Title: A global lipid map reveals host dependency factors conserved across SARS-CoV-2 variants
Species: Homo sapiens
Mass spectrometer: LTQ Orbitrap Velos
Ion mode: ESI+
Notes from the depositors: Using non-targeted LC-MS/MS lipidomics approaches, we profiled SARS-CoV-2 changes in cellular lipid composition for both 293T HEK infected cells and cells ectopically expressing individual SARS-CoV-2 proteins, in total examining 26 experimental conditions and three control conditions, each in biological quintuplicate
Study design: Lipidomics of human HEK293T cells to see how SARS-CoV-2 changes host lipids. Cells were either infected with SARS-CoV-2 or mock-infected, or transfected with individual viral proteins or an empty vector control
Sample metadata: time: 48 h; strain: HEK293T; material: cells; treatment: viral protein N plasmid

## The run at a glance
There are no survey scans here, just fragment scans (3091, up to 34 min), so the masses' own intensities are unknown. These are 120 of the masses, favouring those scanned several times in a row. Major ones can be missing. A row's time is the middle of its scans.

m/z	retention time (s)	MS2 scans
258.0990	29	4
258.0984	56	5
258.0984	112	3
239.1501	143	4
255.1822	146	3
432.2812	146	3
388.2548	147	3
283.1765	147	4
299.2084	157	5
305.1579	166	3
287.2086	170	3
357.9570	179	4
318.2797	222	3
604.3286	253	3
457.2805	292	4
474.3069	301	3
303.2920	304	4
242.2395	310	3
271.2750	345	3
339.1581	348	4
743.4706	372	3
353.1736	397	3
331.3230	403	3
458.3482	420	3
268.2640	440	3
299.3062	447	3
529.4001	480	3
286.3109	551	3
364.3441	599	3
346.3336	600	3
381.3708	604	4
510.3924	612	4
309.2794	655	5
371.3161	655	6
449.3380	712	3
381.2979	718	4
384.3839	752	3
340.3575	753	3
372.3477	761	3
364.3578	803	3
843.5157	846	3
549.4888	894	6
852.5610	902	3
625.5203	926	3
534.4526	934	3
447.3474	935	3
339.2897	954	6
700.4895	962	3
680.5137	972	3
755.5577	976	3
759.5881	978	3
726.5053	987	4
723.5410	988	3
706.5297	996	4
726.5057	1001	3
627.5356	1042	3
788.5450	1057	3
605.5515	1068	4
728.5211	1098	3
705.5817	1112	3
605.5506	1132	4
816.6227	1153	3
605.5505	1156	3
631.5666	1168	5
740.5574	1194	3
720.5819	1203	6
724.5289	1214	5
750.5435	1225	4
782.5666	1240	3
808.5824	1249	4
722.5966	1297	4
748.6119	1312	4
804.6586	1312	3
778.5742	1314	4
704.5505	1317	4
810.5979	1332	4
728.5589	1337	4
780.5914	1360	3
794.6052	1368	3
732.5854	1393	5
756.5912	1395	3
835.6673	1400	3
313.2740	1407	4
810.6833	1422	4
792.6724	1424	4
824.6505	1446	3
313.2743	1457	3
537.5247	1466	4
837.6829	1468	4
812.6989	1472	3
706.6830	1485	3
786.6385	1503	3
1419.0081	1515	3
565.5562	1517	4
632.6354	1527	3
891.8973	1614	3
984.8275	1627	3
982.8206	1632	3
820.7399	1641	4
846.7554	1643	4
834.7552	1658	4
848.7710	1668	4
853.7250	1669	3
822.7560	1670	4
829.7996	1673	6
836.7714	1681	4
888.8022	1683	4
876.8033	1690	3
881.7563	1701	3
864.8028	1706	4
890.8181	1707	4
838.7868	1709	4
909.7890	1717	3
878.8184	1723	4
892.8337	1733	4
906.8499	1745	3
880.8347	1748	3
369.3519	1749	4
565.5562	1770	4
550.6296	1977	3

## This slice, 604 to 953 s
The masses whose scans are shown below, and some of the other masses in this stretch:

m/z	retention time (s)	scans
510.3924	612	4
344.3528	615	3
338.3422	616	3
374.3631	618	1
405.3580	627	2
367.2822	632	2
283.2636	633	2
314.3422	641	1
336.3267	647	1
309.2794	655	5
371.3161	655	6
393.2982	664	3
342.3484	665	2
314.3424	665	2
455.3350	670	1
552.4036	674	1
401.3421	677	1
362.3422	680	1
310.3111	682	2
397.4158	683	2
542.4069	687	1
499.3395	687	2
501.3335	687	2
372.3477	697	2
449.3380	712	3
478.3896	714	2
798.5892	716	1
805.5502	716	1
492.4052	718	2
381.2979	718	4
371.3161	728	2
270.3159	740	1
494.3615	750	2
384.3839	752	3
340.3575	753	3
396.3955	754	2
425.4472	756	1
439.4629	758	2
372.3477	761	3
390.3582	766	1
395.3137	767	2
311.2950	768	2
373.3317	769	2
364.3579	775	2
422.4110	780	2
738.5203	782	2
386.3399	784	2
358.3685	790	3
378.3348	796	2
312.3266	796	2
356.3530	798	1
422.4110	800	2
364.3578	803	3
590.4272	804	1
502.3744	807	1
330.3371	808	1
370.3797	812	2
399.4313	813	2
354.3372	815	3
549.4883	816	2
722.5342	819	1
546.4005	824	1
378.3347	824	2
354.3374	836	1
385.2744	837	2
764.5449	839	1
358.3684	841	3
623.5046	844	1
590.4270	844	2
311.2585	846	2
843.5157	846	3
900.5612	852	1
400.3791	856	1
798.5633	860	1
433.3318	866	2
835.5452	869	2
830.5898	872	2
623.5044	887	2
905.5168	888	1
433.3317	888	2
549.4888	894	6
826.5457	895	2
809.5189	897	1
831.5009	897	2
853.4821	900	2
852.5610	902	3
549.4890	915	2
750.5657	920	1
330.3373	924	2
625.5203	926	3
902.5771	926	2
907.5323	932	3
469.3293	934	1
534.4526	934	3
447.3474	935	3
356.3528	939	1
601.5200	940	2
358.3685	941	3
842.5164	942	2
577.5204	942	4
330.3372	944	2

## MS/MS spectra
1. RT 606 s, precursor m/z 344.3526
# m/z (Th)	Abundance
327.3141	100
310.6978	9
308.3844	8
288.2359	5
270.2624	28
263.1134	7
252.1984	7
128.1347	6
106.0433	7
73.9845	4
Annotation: Tentative composition C21H46NO2+.

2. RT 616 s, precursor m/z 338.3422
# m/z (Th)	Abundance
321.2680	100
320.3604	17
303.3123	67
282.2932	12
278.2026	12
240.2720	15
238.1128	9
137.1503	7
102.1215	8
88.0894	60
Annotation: Tentative composition C22H44NO+. This scan alone may not settle the call. Much of the strong signal is not assigned to this ion.

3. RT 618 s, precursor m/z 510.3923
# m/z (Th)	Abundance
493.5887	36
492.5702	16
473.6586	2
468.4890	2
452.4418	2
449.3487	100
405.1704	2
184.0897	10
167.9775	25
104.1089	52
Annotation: Tentative composition C26H57NO6P+. Much of the strong signal is not assigned to this ion.

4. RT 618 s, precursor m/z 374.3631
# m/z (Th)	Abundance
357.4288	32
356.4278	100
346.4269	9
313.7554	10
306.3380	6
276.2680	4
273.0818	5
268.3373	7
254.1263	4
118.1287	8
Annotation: Tentative composition C22H48NO3+. Much of the strong signal is not assigned to this ion.

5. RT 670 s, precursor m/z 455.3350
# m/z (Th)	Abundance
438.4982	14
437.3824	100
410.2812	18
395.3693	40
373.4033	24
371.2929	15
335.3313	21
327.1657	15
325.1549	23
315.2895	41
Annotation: Tentative composition C24H48NaO6+. Another ion of the same compound would help confirm this. Much of the strong signal is not assigned to this ion.

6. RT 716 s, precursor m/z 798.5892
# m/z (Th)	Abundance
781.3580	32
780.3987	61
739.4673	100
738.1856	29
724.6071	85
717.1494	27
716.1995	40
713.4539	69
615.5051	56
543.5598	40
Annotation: Tentative composition C48H80NO8+. Another ion of the same compound would help confirm this.

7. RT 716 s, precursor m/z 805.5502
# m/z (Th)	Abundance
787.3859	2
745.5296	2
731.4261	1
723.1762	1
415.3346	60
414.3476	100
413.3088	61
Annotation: Tentative composition C45H78N2O8P+.
Peaks:
- 415.3346: C24H48O3P+

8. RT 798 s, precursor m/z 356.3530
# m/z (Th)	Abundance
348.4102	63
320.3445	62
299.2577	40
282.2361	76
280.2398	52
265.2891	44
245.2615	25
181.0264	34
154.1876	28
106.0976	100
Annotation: Tentative composition C22H46NO2+. Much of the strong signal is not assigned to this ion.

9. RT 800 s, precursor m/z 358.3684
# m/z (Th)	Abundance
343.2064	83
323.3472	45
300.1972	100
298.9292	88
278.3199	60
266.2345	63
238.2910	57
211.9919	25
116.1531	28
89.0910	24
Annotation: Tentative composition C22H48NO2+.

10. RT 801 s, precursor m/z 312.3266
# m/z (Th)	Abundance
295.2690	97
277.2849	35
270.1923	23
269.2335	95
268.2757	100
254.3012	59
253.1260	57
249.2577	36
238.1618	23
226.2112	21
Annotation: Tentative composition C20H42NO+. Much of the strong signal is not assigned to this ion.

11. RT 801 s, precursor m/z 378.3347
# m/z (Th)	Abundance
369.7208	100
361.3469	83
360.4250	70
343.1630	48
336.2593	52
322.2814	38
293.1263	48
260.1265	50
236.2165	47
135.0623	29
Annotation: Composition C22H45NNaO2+; not identified further. Another ion of the same compound would help confirm this. Much of the strong signal is not assigned to this ion.

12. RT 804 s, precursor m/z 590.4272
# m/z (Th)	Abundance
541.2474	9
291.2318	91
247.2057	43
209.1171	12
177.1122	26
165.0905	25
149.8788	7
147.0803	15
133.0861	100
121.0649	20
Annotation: Tentatively CCCCCCCCCc1ccc(OCCOCCOCCOCCOCCOCCOCCOCCO)cc1 or a related isomer (C31H56O9, [M+NH4]+).
Peaks:
- 121.0649: C8H9O+
- 147.0803: C10H11O+
- 165.0905: C10H13O2+
- 209.1171: C12H17O3+
- 247.2057: C17H27O+
- 291.2318: C19H31O2+
Structure candidates for C31H56O9 [M+NH4]+, most likely first:
- CCCCCCCCCc1ccc(OCCOCCOCCOCCOCCOCCOCCOCCO)cc1 0.33
- CCC(C)CCC(CC)c1ccc(OCCOCCOCCOCCOCCOCCOCCOCCO)cc1 0.04
- CCCCCCC(C)(C)c1ccc(OCCOCCOCCOCCOCCOCCOCCOCCO)cc1 0.04
- CCCCC(CCCC)c1ccc(OCCOCCOCCOCCOCCOCCOCCOCCO)cc1 0.03
- other 0.56

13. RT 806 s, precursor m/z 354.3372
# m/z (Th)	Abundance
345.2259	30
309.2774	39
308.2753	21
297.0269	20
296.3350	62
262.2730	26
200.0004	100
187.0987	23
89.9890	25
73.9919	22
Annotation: Tentative composition C22H44NO2+. This scan alone may not settle the call. Much of the strong signal is not assigned to this ion.

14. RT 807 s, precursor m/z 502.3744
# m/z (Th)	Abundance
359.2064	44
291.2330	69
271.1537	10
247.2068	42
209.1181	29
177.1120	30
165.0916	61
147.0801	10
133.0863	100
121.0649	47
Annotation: Tentatively CCCCCCCCCc1ccc(OCCOCCOCCOCCOCCOCCO)cc1 or a related isomer (C27H48O7, [M+NH4]+).
Peaks:
- 121.0649: C8H9O+
- 147.0801: C10H11O+
- 165.0916: C10H13O2+
- 209.1181: C12H17O3+
- 247.2068: C17H27O+
- 271.1537: C14H23O5+
- 359.2064: C18H31O7+
Structure candidates for C27H48O7 [M+NH4]+, most likely first:
- CCCCCCCCCc1ccc(OCCOCCOCCOCCOCCOCCO)cc1 0.37
- CCCCCCC(C)(C)c1ccc(OCCOCCOCCOCCOCCOCCO)cc1 0.29
- CCC(C)CCC(CC)c1ccc(OCCOCCOCCOCCOCCOCCO)cc1 0.04
- other 0.30

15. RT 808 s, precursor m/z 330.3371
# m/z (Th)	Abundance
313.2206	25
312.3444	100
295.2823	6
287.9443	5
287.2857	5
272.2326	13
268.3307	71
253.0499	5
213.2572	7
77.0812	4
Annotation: Composition C20H44NO2+; not identified further. This scan alone may not settle the call. Much of the strong signal is not assigned to this ion.

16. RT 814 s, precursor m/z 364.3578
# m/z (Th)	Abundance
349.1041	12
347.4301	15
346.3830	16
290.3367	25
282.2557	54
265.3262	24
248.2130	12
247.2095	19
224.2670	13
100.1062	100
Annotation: Tentative composition C24H46NO+. This scan alone may not settle the call. Much of the strong signal is not assigned to this ion.

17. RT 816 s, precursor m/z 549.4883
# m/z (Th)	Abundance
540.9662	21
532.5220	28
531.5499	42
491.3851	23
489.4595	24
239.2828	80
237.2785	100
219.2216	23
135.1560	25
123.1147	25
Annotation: Tentative composition C35H65O4+. This scan alone may not settle the call. Much of the strong signal is not assigned to this ion.

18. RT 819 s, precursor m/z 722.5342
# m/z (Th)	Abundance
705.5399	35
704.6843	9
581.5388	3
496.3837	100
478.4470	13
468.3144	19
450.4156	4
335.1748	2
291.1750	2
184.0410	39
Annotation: Tentative composition C38H77NO9P+. This scan alone may not settle the call.

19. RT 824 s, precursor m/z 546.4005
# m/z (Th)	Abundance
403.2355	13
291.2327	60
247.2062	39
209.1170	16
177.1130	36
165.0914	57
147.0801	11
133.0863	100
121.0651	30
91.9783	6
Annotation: Tentatively CCCCCCCCCc1ccc(OCCOCCOCCOCCOCCOCCOCCO)cc1 or a related isomer (C29H52O8, [M+NH4]+).
Peaks:
- 121.0651: C8H9O+
- 147.0801: C10H11O+
- 165.0914: C10H13O2+
- 209.1170: C12H17O3+
- 247.2062: C17H27O+
- 291.2327: C19H31O2+
Structure candidates for C29H52O8 [M+NH4]+, most likely first:
- CCCCCCCCCc1ccc(OCCOCCOCCOCCOCCOCCOCCO)cc1 0.21
- CCCCCCC(C)(C)c1ccc(OCCOCCOCCOCCOCCOCCOCCO)cc1 0.17
- other 0.62

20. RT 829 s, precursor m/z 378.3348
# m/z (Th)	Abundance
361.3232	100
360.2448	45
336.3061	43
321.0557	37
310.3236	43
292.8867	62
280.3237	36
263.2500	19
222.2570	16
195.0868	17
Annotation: Composition C22H45NNaO2+; not identified further. Another ion of the same compound would help confirm this. Much of the strong signal is not assigned to this ion.

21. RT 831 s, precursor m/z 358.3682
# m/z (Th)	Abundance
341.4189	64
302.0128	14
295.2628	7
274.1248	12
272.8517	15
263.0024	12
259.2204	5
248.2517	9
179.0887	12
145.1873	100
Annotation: Tentative composition C22H48NO2+. Much of the strong signal is not assigned to this ion.

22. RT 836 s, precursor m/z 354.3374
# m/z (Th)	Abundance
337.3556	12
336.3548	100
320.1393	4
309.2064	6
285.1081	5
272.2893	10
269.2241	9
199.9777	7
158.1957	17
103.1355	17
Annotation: Composition C22H44NO2+; not identified further. This scan alone may not settle the call. Much of the strong signal is not assigned to this ion.

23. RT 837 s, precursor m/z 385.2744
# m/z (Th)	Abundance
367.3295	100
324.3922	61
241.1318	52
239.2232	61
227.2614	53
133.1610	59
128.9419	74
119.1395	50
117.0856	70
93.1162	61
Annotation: Tentative composition C25H37O3+. This scan alone may not settle the call. Much of the strong signal is not assigned to this ion.

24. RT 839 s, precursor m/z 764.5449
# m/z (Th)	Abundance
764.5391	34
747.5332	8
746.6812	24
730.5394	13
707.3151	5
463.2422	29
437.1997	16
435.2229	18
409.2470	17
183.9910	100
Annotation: Tentative composition C40H79NO10P+. This scan alone may not settle the call.

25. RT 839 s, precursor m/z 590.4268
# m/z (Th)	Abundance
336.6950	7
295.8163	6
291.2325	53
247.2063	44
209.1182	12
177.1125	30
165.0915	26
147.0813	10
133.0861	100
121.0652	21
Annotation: Tentatively CCCCCCCCCc1ccc(OCCOCCOCCOCCOCCOCCOCCOCCO)cc1 or a related isomer (C31H56O9, [M+NH4]+).
Peaks:
- 121.0652: C8H9O+
- 147.0813: C10H11O+
- 165.0915: C10H13O2+
- 209.1182: C12H17O3+
- 247.2063: C17H27O+
- 291.2325: C19H31O2+
Structure candidates for C31H56O9 [M+NH4]+, most likely first:
- CCCCCCCCCc1ccc(OCCOCCOCCOCCOCCOCCOCCOCCO)cc1 0.34
- CCC(C)CCC(CC)c1ccc(OCCOCCOCCOCCOCCOCCOCCOCCO)cc1 0.04
- CCCCCCC(C)(C)c1ccc(OCCOCCOCCOCCOCCOCCOCCOCCO)cc1 0.04
- CCCCC(CCCC)c1ccc(OCCOCCOCCOCCOCCOCCOCCOCCO)cc1 0.03
- other 0.55

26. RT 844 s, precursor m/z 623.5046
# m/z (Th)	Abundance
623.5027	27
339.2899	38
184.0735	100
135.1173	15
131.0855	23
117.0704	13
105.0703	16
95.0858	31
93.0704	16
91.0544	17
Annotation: Ranked ion formulas (unconfirmed): C41H67O4+, score 0.80. Under C41H67O4+: peaks explained: 339.2899 C21H39O3+, 135.1173 C10H15+, 131.0855 C10H11+, 117.0704 C9H9+, 105.0703 C8H9+, 95.0858 C7H11+, 93.0704 C7H9+, 91.0544 C7H7+.

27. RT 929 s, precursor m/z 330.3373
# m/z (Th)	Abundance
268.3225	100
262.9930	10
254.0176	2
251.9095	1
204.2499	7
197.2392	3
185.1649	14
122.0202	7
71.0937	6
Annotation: Tentative composition C20H44NO2+.

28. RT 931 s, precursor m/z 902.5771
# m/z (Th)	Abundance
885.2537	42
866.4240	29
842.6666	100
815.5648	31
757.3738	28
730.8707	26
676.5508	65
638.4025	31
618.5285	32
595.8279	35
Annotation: Tentative composition C47H85NO13P+. This scan alone may not settle the call. Much of the strong signal is not assigned to this ion.

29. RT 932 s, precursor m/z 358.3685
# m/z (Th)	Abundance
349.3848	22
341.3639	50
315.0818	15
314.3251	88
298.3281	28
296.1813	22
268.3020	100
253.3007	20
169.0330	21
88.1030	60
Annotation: Tentative composition C22H48NO2+.

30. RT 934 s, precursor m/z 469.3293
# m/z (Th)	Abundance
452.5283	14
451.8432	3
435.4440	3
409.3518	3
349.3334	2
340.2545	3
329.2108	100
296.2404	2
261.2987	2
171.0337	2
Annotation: Tentative composition C28H46NaO4+.
Peaks:
- 329.2108: C21H29O3+

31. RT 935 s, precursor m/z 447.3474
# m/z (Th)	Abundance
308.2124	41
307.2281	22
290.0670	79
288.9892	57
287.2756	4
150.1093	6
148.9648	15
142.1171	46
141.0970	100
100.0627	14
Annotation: Tentative composition C28H47O4+. This scan alone may not settle the call. Much of the strong signal is not assigned to this ion.

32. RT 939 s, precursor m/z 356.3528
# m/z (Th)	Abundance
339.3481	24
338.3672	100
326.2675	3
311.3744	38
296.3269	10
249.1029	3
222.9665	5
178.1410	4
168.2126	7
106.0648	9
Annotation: Tentative composition C22H46NO2+. Much of the strong signal is not assigned to this ion.

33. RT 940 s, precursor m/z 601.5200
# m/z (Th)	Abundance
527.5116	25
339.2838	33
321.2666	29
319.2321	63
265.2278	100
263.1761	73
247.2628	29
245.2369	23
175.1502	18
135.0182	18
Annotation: Tentative composition C39H69O4+. Much of the strong signal is not assigned to this ion.

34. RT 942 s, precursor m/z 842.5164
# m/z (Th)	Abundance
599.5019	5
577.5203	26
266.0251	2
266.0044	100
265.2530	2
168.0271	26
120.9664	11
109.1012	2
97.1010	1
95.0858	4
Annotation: Tentative composition C42H78NNaO12P+.
Peaks:
- 168.0271: C5H7NNaO4+
- 266.0044: C5H10NNaO8P+
- 577.5203: C37H69O4+
- 599.5019: C37H68NaO4+

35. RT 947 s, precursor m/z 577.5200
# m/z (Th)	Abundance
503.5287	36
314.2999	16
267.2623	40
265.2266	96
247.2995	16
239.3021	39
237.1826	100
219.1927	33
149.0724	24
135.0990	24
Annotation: Composition C37H69O4+; not identified further. This scan alone may not settle the call. Much of the strong signal is not assigned to this ion.

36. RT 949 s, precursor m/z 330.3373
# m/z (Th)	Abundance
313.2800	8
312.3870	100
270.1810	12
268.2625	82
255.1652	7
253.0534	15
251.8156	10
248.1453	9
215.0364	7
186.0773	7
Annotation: Composition C20H44NO2+; not identified further. Much of the strong signal is not assigned to this ion.

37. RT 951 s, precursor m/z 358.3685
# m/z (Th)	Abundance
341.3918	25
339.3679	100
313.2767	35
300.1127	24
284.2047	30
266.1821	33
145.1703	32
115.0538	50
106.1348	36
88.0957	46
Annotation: Tentative composition C22H48NO2+.

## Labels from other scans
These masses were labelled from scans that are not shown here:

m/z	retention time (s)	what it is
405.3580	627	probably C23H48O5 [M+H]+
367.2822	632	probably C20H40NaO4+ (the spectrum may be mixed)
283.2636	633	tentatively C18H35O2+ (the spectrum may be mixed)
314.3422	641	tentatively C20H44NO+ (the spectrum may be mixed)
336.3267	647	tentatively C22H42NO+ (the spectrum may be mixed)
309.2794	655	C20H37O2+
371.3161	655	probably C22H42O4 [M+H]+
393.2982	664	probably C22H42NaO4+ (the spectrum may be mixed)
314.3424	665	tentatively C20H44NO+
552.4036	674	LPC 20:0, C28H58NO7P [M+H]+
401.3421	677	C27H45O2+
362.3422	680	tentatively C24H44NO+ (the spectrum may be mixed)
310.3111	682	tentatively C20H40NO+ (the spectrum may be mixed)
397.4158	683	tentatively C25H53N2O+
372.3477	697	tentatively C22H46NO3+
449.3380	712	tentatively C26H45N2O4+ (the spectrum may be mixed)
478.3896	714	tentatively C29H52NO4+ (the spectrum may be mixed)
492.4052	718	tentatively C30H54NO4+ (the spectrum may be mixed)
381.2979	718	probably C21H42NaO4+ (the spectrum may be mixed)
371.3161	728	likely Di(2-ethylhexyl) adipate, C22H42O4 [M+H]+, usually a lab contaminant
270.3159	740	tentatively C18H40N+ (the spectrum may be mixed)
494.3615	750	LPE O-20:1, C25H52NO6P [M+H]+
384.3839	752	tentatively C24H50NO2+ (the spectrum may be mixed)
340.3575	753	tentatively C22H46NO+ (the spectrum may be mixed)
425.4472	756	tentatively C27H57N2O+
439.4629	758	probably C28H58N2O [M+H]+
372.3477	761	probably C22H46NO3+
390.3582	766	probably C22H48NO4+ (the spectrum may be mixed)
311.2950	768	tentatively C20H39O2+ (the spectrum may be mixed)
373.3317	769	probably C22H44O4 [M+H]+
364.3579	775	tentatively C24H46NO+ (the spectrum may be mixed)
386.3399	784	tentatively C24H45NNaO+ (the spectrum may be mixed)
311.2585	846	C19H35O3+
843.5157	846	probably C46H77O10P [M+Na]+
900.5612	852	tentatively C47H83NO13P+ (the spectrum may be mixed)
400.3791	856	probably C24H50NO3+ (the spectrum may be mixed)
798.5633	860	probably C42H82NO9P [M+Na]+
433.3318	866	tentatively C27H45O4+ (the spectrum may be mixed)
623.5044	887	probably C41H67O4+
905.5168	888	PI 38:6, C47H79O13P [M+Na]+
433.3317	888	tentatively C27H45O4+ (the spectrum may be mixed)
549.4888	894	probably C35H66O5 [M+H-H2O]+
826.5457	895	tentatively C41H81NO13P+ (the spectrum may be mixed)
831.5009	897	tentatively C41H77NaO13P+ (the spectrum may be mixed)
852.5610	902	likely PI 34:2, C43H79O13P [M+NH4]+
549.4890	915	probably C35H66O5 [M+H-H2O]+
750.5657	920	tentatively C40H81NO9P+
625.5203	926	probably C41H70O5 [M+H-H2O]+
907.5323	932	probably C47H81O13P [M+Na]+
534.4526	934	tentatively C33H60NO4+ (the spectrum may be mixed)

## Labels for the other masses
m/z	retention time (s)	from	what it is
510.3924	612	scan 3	tentatively C26H57NO6P+ (the spectrum may be mixed)
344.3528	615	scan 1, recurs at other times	tentatively C21H46NO2+ (perhaps background, or a peak's tail)
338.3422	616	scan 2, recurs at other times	tentatively C22H44NO+ (the spectrum may be mixed) (perhaps background, or a peak's tail)
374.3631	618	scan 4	tentatively C22H48NO3+ (the spectrum may be mixed)
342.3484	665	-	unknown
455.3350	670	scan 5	tentatively C24H48NaO6+ (the spectrum may be mixed)
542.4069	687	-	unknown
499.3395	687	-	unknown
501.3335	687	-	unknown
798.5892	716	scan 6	tentatively C48H80NO8+
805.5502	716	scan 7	tentatively C45H78N2O8P+
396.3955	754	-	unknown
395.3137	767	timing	probably [M+Na]+ of the molecule that gives 373.3317 (C22H44O4)
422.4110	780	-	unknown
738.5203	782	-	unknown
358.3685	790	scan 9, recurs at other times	tentatively C22H48NO2+ (perhaps background, or a peak's tail)
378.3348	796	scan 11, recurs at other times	probably C22H45NNaO2+ (the spectrum may be mixed) (perhaps background, or a peak's tail)
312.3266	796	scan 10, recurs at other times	tentatively C20H42NO+ (the spectrum may be mixed) (perhaps background, or a peak's tail)
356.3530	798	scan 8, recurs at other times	tentatively C22H46NO2+ (the spectrum may be mixed) (perhaps background, or a peak's tail)
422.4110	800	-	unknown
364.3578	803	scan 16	tentatively C24H46NO+ (the spectrum may be mixed)
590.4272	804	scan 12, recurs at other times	tentatively CCCCCCCCCc1ccc(OCCOCCOCCOCCOCCOCCOCCOCCO)cc1 or an isomer, C31H56O9 [M+NH4]+, usually a lab contaminant (perhaps background, or a peak's tail)
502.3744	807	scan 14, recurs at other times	tentatively CCCCCCCCCc1ccc(OCCOCCOCCOCCOCCOCCO)cc1 or an isomer, C27H48O7 [M+NH4]+, usually a lab contaminant (perhaps background, or a peak's tail)
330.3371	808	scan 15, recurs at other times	probably C20H44NO2+ (the spectrum may be mixed) (perhaps background, or a peak's tail)
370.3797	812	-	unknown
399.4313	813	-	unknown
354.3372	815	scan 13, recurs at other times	tentatively C22H44NO2+ (the spectrum may be mixed) (perhaps background, or a peak's tail)
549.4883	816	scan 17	tentatively C35H65O4+ (the spectrum may be mixed)
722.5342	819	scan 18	tentatively C38H77NO9P+
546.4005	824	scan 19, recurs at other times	tentatively CCCCCCCCCc1ccc(OCCOCCOCCOCCOCCOCCOCCO)cc1 or an isomer, C29H52O8 [M+NH4]+, usually a lab contaminant (perhaps background, or a peak's tail)
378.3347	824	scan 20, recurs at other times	probably C22H45NNaO2+ (the spectrum may be mixed) (perhaps background, or a peak's tail)
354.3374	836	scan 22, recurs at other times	probably C22H44NO2+ (the spectrum may be mixed) (perhaps background, or a peak's tail)
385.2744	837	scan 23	tentatively C25H37O3+ (the spectrum may be mixed)
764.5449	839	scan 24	tentatively C40H79NO10P+
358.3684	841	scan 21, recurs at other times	tentatively C22H48NO2+ (the spectrum may be mixed) (perhaps background, or a peak's tail)
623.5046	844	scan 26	unknown
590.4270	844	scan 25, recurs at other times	tentatively CCCCCCCCCc1ccc(OCCOCCOCCOCCOCCOCCOCCOCCO)cc1 or an isomer, C31H56O9 [M+NH4]+, usually a lab contaminant (perhaps background, or a peak's tail)
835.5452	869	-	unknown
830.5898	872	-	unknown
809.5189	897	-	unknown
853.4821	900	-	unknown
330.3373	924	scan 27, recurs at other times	tentatively C20H44NO2+ (perhaps background, or a peak's tail)
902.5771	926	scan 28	tentatively C47H85NO13P+ (the spectrum may be mixed)
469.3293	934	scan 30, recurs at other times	tentatively C28H46NaO4+ (perhaps background, or a peak's tail)
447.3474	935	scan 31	tentatively C28H47O4+ (the spectrum may be mixed)
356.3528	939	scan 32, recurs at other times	tentatively C22H46NO2+ (the spectrum may be mixed) (perhaps background, or a peak's tail)
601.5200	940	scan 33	tentatively C39H69O4+ (the spectrum may be mixed)
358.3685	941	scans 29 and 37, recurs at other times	tentatively C22H48NO2+ (perhaps background, or a peak's tail)
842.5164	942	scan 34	tentatively C42H78NNaO12P+
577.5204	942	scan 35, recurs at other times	probably C37H69O4+ (the spectrum may be mixed) (perhaps background, or a peak's tail)
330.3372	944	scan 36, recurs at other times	probably C20H44NO2+ (the spectrum may be mixed) (perhaps background, or a peak's tail)

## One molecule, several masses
- At 769 s, 2 masses probably come from one molecule, C22H44O4: 373.3317 [M+H]+ and 395.3137 [M+Na]+.